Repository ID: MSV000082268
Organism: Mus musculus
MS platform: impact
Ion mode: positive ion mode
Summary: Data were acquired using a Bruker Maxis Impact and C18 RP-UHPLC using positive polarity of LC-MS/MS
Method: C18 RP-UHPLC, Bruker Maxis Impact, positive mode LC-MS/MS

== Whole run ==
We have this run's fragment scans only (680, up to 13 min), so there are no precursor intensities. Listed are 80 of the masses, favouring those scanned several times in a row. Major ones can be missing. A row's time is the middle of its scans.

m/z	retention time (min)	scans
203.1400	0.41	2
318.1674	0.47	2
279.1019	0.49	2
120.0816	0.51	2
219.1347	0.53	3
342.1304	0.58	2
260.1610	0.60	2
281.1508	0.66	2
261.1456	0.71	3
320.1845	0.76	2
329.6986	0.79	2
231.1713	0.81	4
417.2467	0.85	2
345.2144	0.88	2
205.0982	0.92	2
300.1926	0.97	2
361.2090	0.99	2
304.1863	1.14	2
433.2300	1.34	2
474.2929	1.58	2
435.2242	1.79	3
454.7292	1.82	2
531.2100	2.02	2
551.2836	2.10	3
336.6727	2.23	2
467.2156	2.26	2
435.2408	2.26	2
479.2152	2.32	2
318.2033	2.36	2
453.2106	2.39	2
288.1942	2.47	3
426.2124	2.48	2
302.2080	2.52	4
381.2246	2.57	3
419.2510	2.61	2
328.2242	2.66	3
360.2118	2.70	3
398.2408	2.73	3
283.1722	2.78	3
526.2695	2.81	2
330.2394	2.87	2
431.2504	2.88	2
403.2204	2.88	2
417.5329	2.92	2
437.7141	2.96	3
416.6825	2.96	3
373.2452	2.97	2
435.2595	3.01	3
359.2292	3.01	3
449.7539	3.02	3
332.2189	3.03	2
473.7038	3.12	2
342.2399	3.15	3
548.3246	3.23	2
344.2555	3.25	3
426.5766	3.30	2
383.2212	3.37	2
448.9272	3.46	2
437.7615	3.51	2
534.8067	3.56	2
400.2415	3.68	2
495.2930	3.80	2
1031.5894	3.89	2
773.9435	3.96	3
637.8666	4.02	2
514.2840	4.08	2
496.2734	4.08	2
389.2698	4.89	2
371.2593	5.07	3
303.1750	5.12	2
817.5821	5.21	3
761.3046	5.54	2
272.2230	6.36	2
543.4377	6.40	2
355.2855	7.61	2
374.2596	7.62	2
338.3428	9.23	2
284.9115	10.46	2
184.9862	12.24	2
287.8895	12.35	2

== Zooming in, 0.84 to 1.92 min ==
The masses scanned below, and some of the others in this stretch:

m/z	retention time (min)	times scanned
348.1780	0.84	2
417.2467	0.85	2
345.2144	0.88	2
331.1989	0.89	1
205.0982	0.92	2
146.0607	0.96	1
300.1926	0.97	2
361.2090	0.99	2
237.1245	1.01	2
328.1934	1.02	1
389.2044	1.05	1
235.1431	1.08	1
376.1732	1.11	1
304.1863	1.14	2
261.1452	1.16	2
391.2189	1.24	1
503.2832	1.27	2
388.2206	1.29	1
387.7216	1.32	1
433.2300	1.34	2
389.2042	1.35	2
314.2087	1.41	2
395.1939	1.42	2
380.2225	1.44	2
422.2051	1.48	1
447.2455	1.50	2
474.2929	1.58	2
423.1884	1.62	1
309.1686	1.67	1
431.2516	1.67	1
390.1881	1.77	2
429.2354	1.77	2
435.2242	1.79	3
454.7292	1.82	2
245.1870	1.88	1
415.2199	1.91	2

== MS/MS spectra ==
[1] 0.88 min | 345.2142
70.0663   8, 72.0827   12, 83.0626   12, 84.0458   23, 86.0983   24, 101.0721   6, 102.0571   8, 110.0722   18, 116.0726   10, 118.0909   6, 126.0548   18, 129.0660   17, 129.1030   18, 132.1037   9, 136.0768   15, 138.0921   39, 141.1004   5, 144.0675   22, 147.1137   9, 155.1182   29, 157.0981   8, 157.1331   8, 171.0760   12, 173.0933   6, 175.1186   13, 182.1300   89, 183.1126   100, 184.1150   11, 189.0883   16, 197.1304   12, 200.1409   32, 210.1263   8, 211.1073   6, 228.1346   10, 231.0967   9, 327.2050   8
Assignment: Ion formula C15H29N4O5+; adduct and structure open. (p = 1.00).
Fragment ions:
m/z 70.0663 C4H8N+
m/z 84.0458 C4H6NO+
m/z 101.0721 C4H9N2O+
m/z 110.0722 C5H8N3+
m/z 126.0548 C6H8NO2+
m/z 129.0660 C5H9N2O2+
m/z 138.0921 C8H12NO+
m/z 147.1137 C6H15N2O2+
m/z 155.1182 C8H15N2O+
m/z 157.0981 C7H13N2O2+
m/z 173.0933 C7H13N2O3+
m/z 182.1300 C9H16N3O+
m/z 189.0883 C7H13N2O4+
m/z 197.1304 C10H17N2O2+
m/z 200.1409 C9H18N3O2+
m/z 228.1346 C10H18N3O3+
m/z 327.2050 C15H27N4O4+ (loss of H2O)

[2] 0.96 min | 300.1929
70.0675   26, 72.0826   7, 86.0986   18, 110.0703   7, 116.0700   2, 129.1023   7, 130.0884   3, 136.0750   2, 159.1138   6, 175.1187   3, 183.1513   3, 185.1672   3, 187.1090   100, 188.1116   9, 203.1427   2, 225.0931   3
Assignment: C14H26N3O4+; most likely C14H25N3O4 as [M+H]+. No structure assigned. This scan alone may not settle the call. (p = 0.92).
Fragment ions:
m/z 159.1138 C7H15N2O2+
m/z 187.1090 C8H15N2O3+

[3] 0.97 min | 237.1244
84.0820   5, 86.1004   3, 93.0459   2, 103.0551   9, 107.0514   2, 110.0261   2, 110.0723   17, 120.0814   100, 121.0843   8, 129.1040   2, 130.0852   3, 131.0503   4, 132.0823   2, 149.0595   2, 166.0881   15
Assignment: C12H17N2O3+; most likely C12H16N2O3 as [M+H]+. No structure assigned. (p = 0.92). Likely class: Carboxylic acids and derivatives. This scan alone may not settle the call.
Fragment ions:
m/z 84.0820 C5H10N+
m/z 103.0551 C8H7+
Candidates for C12H16N2O3 [M+H]+, with the chance of each:
2-(ethylcarbamoylamino)-3-phenylpropanoic acid, CCNC(=O)NC(Cc1ccccc1)C(=O)O (0.13)
Ala-phe, CC(N)C(=O)NC(Cc1ccccc1)C(=O)O (0.10)
beta-Ala-Phe, NCCC(=O)NC(Cc1ccccc1)C(=O)O (0.04)
none of these (0.73)

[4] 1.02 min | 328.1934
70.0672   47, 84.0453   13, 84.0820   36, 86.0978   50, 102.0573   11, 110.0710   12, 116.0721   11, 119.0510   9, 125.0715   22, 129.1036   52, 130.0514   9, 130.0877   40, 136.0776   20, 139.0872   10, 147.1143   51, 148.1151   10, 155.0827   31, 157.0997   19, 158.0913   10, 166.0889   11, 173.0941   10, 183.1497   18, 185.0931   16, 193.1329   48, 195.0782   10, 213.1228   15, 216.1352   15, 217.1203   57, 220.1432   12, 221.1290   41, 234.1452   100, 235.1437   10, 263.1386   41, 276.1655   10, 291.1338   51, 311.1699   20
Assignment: Fragments with one fitting formula: 125.0715 C6H9N2O+, 84.0453 C4H6NO+.

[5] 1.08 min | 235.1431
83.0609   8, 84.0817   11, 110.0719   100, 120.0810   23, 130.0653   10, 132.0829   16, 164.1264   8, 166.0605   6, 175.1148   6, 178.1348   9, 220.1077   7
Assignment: Fragments with one fitting formula: 130.0653 C9H8N+, 84.0817 C5H10N+, 83.0609 C4H7N2+.

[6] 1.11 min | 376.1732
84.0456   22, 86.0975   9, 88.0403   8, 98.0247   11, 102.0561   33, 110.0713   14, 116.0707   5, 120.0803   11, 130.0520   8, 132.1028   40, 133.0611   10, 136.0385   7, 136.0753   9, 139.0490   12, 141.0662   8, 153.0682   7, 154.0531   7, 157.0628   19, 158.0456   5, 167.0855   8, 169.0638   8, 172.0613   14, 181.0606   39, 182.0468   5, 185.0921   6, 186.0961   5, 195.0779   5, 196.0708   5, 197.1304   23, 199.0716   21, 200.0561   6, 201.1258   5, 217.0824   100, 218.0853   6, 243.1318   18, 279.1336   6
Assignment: C15H26N3O8+; most likely C15H25N3O8 as [M+H]+. No structure assigned. (p = 0.90). Likely class: Polypeptides.
Fragment ions:
m/z 84.0456 C4H6NO+
m/z 86.0975 C5H12N+
m/z 88.0403 C3H6NO2+
m/z 98.0247 C4H4NO2+
m/z 102.0561 C4H8NO2+
m/z 110.0713 C5H8N3+
m/z 116.0707 C5H10NO2+
m/z 132.1028 C6H14NO2+
m/z 133.0611 C4H9N2O3+
m/z 141.0662 C6H9N2O2+
m/z 158.0456 C6H8NO4+
m/z 167.0855 C13H11+
m/z 172.0613 C7H10NO4+
m/z 185.0921 C8H13N2O3+
m/z 195.0779 C9H11N2O3+
m/z 197.1304 C10H17N2O2+
m/z 199.0716 C8H11N2O4+
m/z 200.0561 C8H10NO5+
m/z 217.0824 C8H13N2O5+

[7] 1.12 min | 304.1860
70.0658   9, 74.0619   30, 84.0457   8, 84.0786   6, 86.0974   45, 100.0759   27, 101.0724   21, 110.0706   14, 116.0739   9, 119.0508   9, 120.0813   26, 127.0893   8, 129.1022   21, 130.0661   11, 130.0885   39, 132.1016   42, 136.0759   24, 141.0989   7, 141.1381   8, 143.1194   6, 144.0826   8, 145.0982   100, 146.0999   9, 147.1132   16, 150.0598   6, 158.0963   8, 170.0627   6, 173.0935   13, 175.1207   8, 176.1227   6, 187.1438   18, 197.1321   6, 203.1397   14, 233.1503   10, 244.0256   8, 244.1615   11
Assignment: C13H26N3O5+; most likely C13H25N3O5 as [M+H]+. No structure assigned. (p = 0.88).
Fragment ions:
m/z 70.0658 C4H8N+
m/z 84.0457 C4H6NO+
m/z 86.0974 C5H12N+
m/z 100.0759 C5H10NO+
m/z 130.0661 C9H8N+
m/z 132.1016 C6H14NO2+
m/z 143.1194 C7H15N2O+
m/z 145.0982 C6H13N2O2+
m/z 147.1132 C6H15N2O2+
m/z 158.0963 C11H12N+
m/z 173.0935 C7H13N2O3+
m/z 203.1397 C9H19N2O3+
m/z 233.1503 C10H21N2O4+ (loss of C3H5NO)
Candidates for C13H25N3O5 [M+H]+, with the chance of each:
Thr-Ala-Leu, CC(C)CC(NC(=O)C(C)NC(=O)C(N)C(C)O)C(=O)O (0.10)
Thr-Ala-Ile, CCC(C)C(NC(=O)C(C)NC(=O)C(N)C(C)O)C(=O)O (0.10)
none of these (0.80)

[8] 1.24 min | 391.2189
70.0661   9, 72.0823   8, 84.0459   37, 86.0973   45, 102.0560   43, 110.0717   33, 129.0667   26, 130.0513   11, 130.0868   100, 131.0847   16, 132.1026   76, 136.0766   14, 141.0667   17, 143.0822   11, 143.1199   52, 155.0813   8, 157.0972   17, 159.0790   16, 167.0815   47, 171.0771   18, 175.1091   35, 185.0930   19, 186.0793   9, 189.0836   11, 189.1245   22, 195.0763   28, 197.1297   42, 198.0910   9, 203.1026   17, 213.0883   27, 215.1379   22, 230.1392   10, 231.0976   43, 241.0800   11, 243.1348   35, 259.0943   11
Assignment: Tentative composition C16H31N4O7+. (p = 0.66).
Fragment ions:
m/z 70.0661 C4H8N+
m/z 86.0973 C5H12N+
m/z 102.0560 C4H8NO2+
m/z 110.0717 C5H8N3+
m/z 129.0667 C5H9N2O2+
m/z 130.0513 C5H8NO3+
m/z 130.0868 C6H12NO2+
m/z 132.1026 C6H14NO2+
m/z 141.0667 C6H9N2O2+
m/z 143.0822 C6H11N2O2+
m/z 155.0813 C7H11N2O2+
m/z 157.0972 C7H13N2O2+
m/z 159.0790 C9H9N3+•
m/z 167.0815 C8H11N2O2+
m/z 171.0771 C7H11N2O3+
m/z 175.1091 C7H15N2O3+
m/z 185.0930 C8H13N2O3+
m/z 189.1245 C8H17N2O3+
m/z 197.1297 C10H17N2O2+
m/z 213.0883 C9H13N2O4+
m/z 230.1392 C11H20NO4+
m/z 241.0800 C5H13N4O7+
m/z 243.1348 C11H19N2O4+
m/z 259.0943 C10H15N2O6+
Candidates for C16H30N4O7 [M+H]+, with the chance of each:
CC(C)CC(NC(=O)CNC(=O)C(NC(=O)C(N)C(C)O)C(C)O)C(=O)O (in silico) (0.08)
CCC(C)C(NC(=O)CNC(=O)C(NC(=O)C(N)C(C)O)C(C)O)C(=O)O (in silico) (0.05)
none of these (0.87)

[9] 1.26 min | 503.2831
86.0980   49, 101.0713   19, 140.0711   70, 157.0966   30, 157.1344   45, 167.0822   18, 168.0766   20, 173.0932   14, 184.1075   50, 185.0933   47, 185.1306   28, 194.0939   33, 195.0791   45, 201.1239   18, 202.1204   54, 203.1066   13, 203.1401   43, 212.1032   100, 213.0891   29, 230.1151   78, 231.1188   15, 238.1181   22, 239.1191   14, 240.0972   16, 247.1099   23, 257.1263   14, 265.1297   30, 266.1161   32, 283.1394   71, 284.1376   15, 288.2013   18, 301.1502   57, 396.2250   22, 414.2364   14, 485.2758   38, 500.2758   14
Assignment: C21H39N6O8+; most likely C21H38N6O8 as [M+H]+. No structure assigned. (p = 0.86).
Fragment ions:
m/z 101.0713 C4H9N2O+
m/z 140.0711 C7H10NO2+
m/z 157.1344 C8H17N2O+
m/z 167.0822 C8H11N2O2+
m/z 173.0932 C7H13N2O3+
m/z 184.1075 C6H12N6O+•
m/z 185.0933 C8H13N2O3+
m/z 194.0939 C9H12N3O2+
m/z 195.0791 C12H9N3+•
m/z 201.1239 C9H17N2O3+
m/z 202.1204 C8H16N3O3+
m/z 203.1066 C11H13N3O+•
m/z 203.1401 C9H19N2O3+
m/z 212.1032 C9H14N3O3+
m/z 213.0891 C10H9N6+
m/z 230.1151 C9H16N3O4+
m/z 239.1191 C15H15N2O+
m/z 247.1099 C13H15N2O3+
m/z 257.1263 C10H17N4O4+
m/z 266.1161 C14H18O5+•
m/z 283.1394 C11H23O8+
m/z 284.1376 C11H18N5O4+
m/z 396.2250 C18H30N5O5+
m/z 414.2364 C18H32N5O6+ (loss of C3H7NO2)
m/z 485.2758 C21H37N6O7+ (loss of H2O)
Candidates for C21H38N6O8 [M+H]+, with the chance of each:
CC(C)CC(NC(=O)C(C)NC(=O)C(NC(=O)C(N)CCC(N)=O)C(C)O)C(=O)NC(C)C(=O)O (in silico) (0.13)
none of these (0.87)

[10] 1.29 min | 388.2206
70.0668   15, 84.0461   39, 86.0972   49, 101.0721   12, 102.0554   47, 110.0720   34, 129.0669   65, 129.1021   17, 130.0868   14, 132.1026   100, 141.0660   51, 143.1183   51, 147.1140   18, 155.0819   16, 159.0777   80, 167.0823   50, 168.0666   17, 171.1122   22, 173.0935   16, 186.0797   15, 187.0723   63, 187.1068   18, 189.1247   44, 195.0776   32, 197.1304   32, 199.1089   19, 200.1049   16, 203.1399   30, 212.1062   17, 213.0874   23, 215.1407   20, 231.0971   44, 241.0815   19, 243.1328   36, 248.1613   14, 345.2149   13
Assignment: Neutral losses: HNCO to 345.2149. Fragments with one fitting formula: 168.0666 C8H10NO3+, 167.0823 C8H11N2O2+, 159.0777 C6H11N2O3+, 147.1140 C6H15N2O2+, 141.0660 C6H9N2O2+, 132.1026 C6H14NO2+, 130.0868 C6H12NO2+, 129.0669 C5H9N2O2+, 110.0720 C5H8N3+, 102.0554 C4H8NO2+, 101.0721 C4H9N2O+, 86.0972 C5H12N+. Possible markers: 110.0720 (histidine immonium), 86.0972 (leucine or isoleucine immonium). Formula candidates: C16H30N5O6+, score 0.15.

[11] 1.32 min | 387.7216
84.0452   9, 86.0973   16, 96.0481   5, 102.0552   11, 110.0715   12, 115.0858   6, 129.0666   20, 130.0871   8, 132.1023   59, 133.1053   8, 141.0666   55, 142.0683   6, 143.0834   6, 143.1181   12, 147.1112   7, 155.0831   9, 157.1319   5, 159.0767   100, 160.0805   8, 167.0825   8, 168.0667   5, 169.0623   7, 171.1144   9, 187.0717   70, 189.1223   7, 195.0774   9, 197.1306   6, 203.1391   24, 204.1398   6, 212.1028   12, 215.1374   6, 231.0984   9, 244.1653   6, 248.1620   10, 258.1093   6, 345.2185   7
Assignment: Fragments with one fitting formula: 168.0667 C8H10NO3+, 167.0825 C8H11N2O2+, 159.0767 C6H11N2O3+, 141.0666 C6H9N2O2+, 132.1023 C6H14NO2+, 130.0871 C6H12NO2+, 129.0666 C5H9N2O2+, 110.0715 C5H8N3+, 102.0552 C4H8NO2+, 86.0973 C5H12N+, 84.0452 C4H6NO+. Possible markers: 86.0973 (leucine or isoleucine immonium).

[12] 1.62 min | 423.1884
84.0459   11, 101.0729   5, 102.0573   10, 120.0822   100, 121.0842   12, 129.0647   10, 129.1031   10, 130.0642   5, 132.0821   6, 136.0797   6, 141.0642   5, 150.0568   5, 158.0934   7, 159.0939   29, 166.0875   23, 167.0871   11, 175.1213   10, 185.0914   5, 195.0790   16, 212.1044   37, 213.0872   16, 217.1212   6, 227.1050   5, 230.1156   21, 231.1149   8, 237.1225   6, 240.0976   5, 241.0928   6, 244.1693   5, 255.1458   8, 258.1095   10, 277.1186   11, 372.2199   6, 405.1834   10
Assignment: C19H27N4O7+; most likely C19H26N4O7 as [M+H]+. No structure assigned. (p = 0.97).
Fragment ions:
m/z 132.0821 C9H10N+
m/z 158.0934 C6H12N3O2+
m/z 166.0875 C9H12NO2+
m/z 167.0871 C13H11+
m/z 212.1044 C9H14N3O3+
m/z 213.0872 C9H13N2O4+
m/z 230.1156 C9H16N3O4+
m/z 231.1149 C13H15N2O2+
m/z 258.1095 C10H16N3O5+
m/z 277.1186 C14H17N2O4+
Candidates for C19H26N4O7 [M+H]+, with the chance of each:
Glu-Gln-Phe, NC(=O)CCC(NC(=O)C(N)CCC(=O)O)C(=O)NC(Cc1ccccc1)C(=O)O (0.15)
Gln-Glu-Phe, NC(=O)CCC(N)C(=O)NC(CCC(=O)O)C(=O)NC(Cc1ccccc1)C(=O)O (0.09)
none of these (0.76)

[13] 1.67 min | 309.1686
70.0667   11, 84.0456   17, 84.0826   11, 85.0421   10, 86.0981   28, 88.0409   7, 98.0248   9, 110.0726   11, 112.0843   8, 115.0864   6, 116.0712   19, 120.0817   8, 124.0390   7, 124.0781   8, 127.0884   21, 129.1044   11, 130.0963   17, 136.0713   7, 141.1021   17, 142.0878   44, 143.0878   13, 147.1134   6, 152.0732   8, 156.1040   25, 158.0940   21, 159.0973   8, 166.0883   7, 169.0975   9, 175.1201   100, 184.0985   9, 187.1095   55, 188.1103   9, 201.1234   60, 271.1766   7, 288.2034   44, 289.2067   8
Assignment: Fragments with one fitting formula: 147.1134 C6H15N2O2+, 116.0712 C5H10NO2+, 98.0248 C4H4NO2+.

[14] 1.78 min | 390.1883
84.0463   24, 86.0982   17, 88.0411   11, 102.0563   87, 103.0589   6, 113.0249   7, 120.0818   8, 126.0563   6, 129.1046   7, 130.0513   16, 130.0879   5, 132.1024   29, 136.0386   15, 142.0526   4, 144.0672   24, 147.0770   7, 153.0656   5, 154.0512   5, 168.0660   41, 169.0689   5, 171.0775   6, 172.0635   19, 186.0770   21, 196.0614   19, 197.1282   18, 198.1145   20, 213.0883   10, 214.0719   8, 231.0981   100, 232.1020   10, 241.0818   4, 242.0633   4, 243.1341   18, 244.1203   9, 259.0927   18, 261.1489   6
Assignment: C16H28N3O8+; most likely C16H27N3O8 as [M+H]+. No structure assigned. (p = 0.74).
Fragment ions:
m/z 102.0563 C4H8NO2+
m/z 113.0249 C5H5O3+
m/z 126.0563 C6H8NO2+
m/z 130.0513 C5H8NO3+
m/z 132.1024 C6H14NO2+
m/z 144.0672 C6H10NO3+
m/z 147.0770 C5H11N2O3+
m/z 153.0656 C7H9N2O2+
m/z 154.0512 C7H8NO3+
m/z 168.0660 C8H10NO3+
m/z 171.0775 C7H11N2O3+
m/z 172.0635 C10H8N2O+•
m/z 186.0770 C8H12NO4+
m/z 196.0614 C9H10NO4+
m/z 213.0883 C9H13N2O4+
m/z 214.0719 C9H12NO5+
m/z 231.0981 C9H15N2O5+
m/z 242.0633 C5H12N3O8+
m/z 243.1341 C11H19N2O4+
m/z 259.0927 C10H15N2O6+

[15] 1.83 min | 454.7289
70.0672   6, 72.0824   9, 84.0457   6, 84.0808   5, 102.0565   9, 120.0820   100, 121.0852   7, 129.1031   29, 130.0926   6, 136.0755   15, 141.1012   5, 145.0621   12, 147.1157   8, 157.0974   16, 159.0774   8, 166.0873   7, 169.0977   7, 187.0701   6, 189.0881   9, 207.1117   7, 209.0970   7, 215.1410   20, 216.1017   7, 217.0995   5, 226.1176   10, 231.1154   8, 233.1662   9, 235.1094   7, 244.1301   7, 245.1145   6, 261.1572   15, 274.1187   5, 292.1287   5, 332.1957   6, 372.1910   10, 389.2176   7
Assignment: Fragments with one fitting formula: 166.0873 C9H12NO2+, 159.0774 C6H11N2O3+, 84.0808 C5H10N+.

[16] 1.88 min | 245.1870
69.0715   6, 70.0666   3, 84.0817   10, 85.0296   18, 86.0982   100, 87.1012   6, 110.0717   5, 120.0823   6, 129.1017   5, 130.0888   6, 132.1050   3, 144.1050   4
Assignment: Tentative composition C12H25N2O3+. This scan alone may not settle the call. Some main peaks are unassigned, so the spectrum may be mixed.

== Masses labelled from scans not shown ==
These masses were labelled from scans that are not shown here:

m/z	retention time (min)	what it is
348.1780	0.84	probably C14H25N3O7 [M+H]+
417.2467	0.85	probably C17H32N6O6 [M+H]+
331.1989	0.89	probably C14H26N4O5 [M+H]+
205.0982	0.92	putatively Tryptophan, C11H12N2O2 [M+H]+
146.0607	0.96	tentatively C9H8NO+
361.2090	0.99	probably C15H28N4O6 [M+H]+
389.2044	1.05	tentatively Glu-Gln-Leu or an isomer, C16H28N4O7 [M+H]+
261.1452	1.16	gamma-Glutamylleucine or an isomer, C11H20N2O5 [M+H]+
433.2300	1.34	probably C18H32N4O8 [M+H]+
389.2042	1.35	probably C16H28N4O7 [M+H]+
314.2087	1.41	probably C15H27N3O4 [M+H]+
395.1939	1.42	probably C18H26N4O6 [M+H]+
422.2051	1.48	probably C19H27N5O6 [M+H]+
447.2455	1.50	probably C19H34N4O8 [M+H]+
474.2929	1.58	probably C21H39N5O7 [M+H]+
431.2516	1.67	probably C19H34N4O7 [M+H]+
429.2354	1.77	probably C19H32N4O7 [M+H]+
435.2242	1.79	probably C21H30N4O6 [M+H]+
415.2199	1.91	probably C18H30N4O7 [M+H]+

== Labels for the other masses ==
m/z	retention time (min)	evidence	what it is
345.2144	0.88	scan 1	C15H29N4O5+
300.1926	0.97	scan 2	probably C14H25N3O4 [M+H]+
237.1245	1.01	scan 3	probably C12H16N2O3 [M+H]+
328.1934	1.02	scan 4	not assigned
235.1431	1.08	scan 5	not assigned
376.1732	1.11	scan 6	probably C15H25N3O8 [M+H]+
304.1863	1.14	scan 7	probably C13H25N3O5 [M+H]+
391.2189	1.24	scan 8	tentatively C16H31N4O7+
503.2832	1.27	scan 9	probably C21H38N6O8 [M+H]+
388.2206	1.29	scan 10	not assigned
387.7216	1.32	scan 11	not assigned
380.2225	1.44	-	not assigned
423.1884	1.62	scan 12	probably C19H26N4O7 [M+H]+
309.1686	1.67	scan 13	not assigned
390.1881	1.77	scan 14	probably C16H27N3O8 [M+H]+
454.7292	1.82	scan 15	not assigned
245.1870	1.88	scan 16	tentatively C12H25N2O3+ (the spectrum may be mixed)